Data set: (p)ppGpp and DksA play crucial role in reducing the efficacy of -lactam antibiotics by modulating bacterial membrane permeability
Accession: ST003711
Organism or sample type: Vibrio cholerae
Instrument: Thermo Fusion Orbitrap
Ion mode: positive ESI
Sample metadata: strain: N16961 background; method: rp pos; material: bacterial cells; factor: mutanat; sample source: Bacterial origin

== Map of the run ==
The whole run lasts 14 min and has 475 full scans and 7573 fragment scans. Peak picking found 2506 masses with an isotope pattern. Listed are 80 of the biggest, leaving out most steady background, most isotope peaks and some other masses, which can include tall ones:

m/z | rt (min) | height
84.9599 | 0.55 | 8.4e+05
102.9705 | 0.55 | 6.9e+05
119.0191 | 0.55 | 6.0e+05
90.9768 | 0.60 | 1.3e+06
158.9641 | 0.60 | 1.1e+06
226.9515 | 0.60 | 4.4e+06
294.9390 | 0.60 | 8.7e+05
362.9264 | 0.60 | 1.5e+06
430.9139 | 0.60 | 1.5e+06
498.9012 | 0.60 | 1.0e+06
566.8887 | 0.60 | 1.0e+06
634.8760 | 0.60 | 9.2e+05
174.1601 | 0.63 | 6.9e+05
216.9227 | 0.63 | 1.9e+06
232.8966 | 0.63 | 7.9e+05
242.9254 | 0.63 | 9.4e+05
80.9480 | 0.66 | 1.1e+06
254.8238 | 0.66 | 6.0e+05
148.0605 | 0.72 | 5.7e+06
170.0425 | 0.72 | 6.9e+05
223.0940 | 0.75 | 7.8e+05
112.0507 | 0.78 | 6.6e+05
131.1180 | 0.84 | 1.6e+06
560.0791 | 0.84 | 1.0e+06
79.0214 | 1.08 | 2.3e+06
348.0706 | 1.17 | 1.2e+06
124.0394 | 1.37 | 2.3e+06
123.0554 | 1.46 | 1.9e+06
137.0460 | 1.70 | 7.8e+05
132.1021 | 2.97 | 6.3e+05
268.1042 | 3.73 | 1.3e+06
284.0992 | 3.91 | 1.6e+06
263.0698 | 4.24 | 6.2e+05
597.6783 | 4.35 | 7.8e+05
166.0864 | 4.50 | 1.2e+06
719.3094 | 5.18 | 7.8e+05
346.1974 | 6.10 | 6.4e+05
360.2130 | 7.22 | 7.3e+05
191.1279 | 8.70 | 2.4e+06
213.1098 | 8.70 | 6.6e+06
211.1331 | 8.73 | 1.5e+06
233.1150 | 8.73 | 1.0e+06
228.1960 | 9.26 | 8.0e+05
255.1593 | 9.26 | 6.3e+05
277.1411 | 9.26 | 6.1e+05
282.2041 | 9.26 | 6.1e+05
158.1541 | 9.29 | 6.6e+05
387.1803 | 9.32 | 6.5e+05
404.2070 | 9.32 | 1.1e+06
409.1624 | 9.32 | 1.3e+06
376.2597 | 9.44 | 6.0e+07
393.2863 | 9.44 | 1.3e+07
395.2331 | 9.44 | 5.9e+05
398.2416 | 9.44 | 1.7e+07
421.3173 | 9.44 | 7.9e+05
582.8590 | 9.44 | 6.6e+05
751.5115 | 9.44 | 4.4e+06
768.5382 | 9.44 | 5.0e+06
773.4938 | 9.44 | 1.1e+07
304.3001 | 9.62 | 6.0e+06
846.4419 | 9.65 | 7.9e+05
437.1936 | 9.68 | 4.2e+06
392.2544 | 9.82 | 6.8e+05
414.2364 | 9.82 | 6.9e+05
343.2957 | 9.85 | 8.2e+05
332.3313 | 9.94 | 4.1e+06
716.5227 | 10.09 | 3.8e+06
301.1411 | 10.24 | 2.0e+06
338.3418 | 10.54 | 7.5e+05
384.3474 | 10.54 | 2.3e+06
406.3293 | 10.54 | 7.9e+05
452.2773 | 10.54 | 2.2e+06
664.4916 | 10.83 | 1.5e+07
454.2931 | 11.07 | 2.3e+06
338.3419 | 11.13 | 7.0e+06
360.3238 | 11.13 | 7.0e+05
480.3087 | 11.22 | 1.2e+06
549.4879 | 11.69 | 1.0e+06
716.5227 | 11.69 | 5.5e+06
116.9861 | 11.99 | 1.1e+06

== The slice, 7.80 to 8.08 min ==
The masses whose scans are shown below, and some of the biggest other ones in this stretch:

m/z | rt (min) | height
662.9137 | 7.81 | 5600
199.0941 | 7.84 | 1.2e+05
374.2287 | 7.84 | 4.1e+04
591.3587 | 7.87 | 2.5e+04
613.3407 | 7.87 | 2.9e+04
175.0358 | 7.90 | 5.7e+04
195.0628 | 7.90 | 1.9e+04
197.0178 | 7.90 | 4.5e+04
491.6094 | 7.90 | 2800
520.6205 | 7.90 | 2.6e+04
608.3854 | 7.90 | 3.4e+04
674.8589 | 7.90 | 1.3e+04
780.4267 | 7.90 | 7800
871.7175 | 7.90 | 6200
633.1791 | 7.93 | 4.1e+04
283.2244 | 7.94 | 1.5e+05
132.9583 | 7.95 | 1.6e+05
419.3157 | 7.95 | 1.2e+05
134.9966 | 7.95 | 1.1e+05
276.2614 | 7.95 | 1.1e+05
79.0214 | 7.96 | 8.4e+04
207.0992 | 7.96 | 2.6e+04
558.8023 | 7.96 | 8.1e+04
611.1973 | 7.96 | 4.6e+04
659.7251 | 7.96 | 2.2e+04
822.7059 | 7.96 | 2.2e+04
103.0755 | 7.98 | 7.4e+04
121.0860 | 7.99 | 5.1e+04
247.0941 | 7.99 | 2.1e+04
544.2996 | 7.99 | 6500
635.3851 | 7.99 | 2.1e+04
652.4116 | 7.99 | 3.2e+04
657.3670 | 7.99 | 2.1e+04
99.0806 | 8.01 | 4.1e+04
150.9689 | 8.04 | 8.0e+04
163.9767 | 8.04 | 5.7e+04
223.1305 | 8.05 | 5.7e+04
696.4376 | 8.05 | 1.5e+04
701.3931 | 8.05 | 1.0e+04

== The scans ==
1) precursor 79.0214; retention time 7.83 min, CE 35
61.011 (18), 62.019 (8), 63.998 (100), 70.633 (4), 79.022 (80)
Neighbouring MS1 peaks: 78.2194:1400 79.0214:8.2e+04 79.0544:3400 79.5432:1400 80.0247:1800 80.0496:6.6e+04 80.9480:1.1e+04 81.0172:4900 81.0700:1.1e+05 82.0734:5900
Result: C2H6OS, seen as [M+H]+; assigned to Dimethyl sulfoxide, C[S+](C)[O-].
Chance of each structure for C2H6OS [M+H]+:
- Dimethyl sulfoxide, C[S+](C)[O-] (90%)
- not listed (10%)
Assigned peaks:
- 61.011 C2H5S+
- 79.022 C2H7OS+ (precursor)

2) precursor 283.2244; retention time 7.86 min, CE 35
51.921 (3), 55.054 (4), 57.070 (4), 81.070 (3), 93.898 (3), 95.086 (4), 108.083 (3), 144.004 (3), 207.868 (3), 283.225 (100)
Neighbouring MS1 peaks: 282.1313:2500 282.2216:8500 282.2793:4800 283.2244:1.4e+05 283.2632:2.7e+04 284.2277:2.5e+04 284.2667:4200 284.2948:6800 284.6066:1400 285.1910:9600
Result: Ion formula C15H32NaO3+; adduct and structure open. This ion alone may not settle the call.

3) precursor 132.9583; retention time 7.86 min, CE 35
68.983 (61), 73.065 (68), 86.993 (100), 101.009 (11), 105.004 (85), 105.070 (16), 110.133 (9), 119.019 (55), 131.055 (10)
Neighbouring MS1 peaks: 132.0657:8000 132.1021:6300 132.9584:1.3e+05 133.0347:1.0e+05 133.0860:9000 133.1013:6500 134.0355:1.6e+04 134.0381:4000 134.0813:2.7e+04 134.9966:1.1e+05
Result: Formula: undetermined. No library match.

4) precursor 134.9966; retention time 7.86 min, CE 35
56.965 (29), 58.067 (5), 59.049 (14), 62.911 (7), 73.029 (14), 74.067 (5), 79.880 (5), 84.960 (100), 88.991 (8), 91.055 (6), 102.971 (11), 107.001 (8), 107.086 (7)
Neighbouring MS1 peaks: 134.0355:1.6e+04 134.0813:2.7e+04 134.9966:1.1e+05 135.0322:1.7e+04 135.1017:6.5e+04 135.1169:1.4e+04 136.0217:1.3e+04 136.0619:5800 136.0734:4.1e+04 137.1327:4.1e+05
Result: Likely calcium adduct ion: CaC2H7O4+.

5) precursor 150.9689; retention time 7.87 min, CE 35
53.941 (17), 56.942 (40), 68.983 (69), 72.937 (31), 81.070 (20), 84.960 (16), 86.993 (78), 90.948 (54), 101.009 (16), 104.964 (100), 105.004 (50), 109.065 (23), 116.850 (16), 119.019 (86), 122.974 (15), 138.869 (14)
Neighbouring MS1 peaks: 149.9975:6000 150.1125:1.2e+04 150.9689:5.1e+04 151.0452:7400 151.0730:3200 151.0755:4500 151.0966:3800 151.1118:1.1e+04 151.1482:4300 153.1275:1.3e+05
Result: Likely iron adduct ion: FeC2H7O4+.

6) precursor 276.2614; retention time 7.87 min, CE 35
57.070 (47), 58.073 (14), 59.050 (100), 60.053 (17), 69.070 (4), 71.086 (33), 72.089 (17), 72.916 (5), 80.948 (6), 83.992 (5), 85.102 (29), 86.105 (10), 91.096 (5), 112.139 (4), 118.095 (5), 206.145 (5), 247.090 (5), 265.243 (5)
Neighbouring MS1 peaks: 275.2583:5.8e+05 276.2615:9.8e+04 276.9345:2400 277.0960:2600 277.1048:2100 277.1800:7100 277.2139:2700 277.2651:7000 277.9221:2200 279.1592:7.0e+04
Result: C16H35O3+; most likely C16H34O3 as [M+H]+. No structure assigned. What was isolated is the M+1 isotope of that ion.

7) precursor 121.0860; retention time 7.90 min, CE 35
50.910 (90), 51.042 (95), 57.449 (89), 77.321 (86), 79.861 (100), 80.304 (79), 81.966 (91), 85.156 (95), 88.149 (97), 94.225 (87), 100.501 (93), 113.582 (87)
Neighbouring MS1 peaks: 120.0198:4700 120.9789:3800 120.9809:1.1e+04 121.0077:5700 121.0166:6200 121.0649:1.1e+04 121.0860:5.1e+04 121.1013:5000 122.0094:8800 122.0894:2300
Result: Ion formula probably C5H13O3+. Much of the strong signal is not assigned to this ion.

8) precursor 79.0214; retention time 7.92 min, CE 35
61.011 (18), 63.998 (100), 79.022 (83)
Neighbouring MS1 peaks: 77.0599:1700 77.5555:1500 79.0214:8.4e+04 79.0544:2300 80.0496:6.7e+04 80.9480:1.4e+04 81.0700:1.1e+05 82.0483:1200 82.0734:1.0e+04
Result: Likely Dimethyl sulfoxide, C[S+](C)[O-] or a close isomer (C2H6OS, [M+H]+). Class: Sulfoxides.
Chance of each structure for C2H6OS [M+H]+:
- Dimethyl sulfoxide, C[S+](C)[O-] (39%)
- 2-Mercaptoethanol, OCCS (10%)
- 1-sulfanylethanol, CC(O)S (3%)
- not listed (48%)
Assigned peaks:
- 61.011 C2H5S+
- 79.022 C2H7OS+ (precursor)

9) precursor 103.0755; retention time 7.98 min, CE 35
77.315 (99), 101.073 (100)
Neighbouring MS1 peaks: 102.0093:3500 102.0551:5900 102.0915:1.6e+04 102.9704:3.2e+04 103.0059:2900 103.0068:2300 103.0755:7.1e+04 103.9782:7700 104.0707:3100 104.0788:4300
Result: Ion formula C5H11O2+; adduct and structure open. This scan alone may not settle the call. Much of the strong signal is not assigned to this ion.

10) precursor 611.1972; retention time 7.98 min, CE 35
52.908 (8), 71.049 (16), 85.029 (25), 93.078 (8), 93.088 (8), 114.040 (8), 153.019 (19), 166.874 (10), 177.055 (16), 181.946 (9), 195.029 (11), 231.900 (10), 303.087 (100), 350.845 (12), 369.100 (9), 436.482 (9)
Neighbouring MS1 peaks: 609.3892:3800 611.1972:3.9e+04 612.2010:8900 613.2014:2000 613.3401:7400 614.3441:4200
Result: Likely Hesperidin, COc1ccc(C2CC(=O)c3c(O)cc(OC4OC(COC5OC(C)C(O)C(O)C5O)C(O)C(O)C4O)cc3O2)cc1O or a close isomer (C28H34O15, [M+H]+).
Chance of each structure for C28H34O15 [M+H]+:
- Hesperidin, COc1ccc(C2CC(=O)c3c(O)cc(OC4OC(COC5OC(C)C(O)C(O)C5O)C(O)C(O)C4O)cc3O2)cc1O (49%)
- Neohesperidin, COc1ccc(C2CC(=O)c3c(O)cc(OC4OC(CO)C(O)C(O)C4OC4OC(C)C(O)C(O)C4O)cc3O2)cc1O (6%)
- not listed (45%)
Assigned peaks:
- 71.049 C4H7O+
- 85.029 C4H5O2+
- 153.019 C7H5O4+
- 177.055 C10H9O3+
- 195.029 C9H7O5+
- 303.087 C16H15O6+
- 369.100 C20H17O7+

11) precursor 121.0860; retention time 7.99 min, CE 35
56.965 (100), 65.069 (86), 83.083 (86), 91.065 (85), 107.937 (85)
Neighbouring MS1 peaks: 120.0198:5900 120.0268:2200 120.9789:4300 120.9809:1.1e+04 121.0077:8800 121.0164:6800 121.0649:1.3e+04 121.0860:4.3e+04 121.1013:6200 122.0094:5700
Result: Ion formula probably C5H13O3+. Much of the strong signal is not assigned to this ion. The spectrum may be mixed.

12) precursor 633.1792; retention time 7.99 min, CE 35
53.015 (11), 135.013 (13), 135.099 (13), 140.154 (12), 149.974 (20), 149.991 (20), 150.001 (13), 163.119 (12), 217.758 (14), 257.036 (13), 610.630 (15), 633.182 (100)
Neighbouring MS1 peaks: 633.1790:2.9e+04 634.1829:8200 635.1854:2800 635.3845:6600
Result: Comes out with scan 10, and the two masses fit one molecule, C28H34O15, as [M+H]+ there and [M+Na]+ here. That would make the ion C28H34NaO15+.

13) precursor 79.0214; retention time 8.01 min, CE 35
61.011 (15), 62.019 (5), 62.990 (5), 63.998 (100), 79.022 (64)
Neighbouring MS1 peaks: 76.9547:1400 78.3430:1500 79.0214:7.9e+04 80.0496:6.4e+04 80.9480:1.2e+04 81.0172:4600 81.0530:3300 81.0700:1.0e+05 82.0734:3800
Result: Likely Dimethyl sulfoxide, C[S+](C)[O-] or a close isomer (C2H6OS, [M+H]+).
Chance of each structure for C2H6OS [M+H]+:
- Dimethyl sulfoxide, C[S+](C)[O-] (46%)
- not listed (54%)
Assigned peaks:
- 61.011 C2H5S+
- 62.990 CH3OS+
- 79.022 C2H7OS+ (precursor)

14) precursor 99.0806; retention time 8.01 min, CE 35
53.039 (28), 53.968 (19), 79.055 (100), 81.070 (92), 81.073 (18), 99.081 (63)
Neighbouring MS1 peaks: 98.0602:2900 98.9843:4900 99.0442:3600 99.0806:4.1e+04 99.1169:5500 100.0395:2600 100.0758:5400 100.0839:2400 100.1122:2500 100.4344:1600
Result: Ion formula C6H11O+; adduct and structure open.

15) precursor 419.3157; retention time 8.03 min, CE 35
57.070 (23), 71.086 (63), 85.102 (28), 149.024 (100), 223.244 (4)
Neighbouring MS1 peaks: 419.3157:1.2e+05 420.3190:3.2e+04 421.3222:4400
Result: Tentative formulas, best first: C26H43O4+ 0.87. The first would be C26H42O4 as [M+H]+. Assuming C26H43O4+: fragments: 223.244 C16H31+, 149.024 C8H5O3+, 85.102 C6H13+, 71.086 C5H11+, 57.070 C4H9+. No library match.

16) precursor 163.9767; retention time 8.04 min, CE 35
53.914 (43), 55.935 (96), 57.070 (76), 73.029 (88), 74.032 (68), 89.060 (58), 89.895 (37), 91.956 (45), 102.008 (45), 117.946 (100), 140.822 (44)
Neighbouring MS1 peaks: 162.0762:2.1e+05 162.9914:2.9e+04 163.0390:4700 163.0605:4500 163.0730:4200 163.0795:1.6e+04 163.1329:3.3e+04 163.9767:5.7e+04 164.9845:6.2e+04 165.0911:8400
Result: Likely iron adduct ion: FeC3H8O4+. This scan alone may not settle the call.

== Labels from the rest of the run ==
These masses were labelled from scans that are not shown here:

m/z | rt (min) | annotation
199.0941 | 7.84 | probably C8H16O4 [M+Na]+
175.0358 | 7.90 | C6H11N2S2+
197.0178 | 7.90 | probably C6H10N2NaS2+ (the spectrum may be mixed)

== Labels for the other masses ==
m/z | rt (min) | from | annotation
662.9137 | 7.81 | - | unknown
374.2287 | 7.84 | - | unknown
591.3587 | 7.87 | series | probably an ethoxylated polymer, one of a series 44.026 Da apart in neutral mass
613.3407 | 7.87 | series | probably an ethoxylated polymer, one of a series 44.026 Da apart in neutral mass
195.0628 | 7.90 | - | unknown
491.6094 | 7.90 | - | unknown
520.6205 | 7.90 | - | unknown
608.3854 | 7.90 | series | probably an ethoxylated polymer, one of a series 44.026 Da apart in neutral mass
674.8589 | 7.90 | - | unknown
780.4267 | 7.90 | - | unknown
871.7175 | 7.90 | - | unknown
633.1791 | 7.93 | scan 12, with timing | probably [M+Na]+ of the molecule that gives 611.1973 (likely Hesperidin or an isomer)
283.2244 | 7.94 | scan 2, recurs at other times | probably C15H32NaO3+ (perhaps background, or a peak's tail)
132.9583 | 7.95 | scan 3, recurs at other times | unknown (perhaps background, or a peak's tail)
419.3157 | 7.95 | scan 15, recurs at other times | unknown (perhaps background, or a peak's tail)
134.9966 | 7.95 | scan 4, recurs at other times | probably a calcium adduct ion (perhaps background, or a peak's tail)
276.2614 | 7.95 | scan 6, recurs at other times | perhaps an isotope peak of C16H35O3+ (perhaps background, or a peak's tail)
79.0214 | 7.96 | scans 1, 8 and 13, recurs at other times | Dimethyl sulfoxide, C2H6OS [M+H]+, usually a lab contaminant (perhaps background, or a peak's tail)
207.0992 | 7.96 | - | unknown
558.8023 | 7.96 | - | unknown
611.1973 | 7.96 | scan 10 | likely Hesperidin or an isomer, C28H34O15 [M+H]+
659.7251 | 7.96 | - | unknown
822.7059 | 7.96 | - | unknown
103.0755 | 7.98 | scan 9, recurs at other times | probably C5H11O2+ (the spectrum may be mixed) (perhaps background, or a peak's tail)
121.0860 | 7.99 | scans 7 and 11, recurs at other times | tentatively C5H13O3+ (the spectrum may be mixed) (perhaps background, or a peak's tail)
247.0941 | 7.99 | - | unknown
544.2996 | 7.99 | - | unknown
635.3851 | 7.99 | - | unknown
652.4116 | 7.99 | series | probably an ethoxylated polymer, one of a series 44.026 Da apart in neutral mass
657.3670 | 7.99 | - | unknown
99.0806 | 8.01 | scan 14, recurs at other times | probably C6H11O+ (perhaps background, or a peak's tail)
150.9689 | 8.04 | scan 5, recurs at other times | probably an iron adduct ion (perhaps background, or a peak's tail)
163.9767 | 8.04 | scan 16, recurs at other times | probably an iron adduct ion (perhaps background, or a peak's tail)
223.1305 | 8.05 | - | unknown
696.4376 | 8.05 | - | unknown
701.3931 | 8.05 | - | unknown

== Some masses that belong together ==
- At 7.96 min, 2 masses probably come from one molecule, likely Hesperidin or an isomer (C28H34O15): 611.1973 [M+H]+ and 633.1791 [M+Na]+.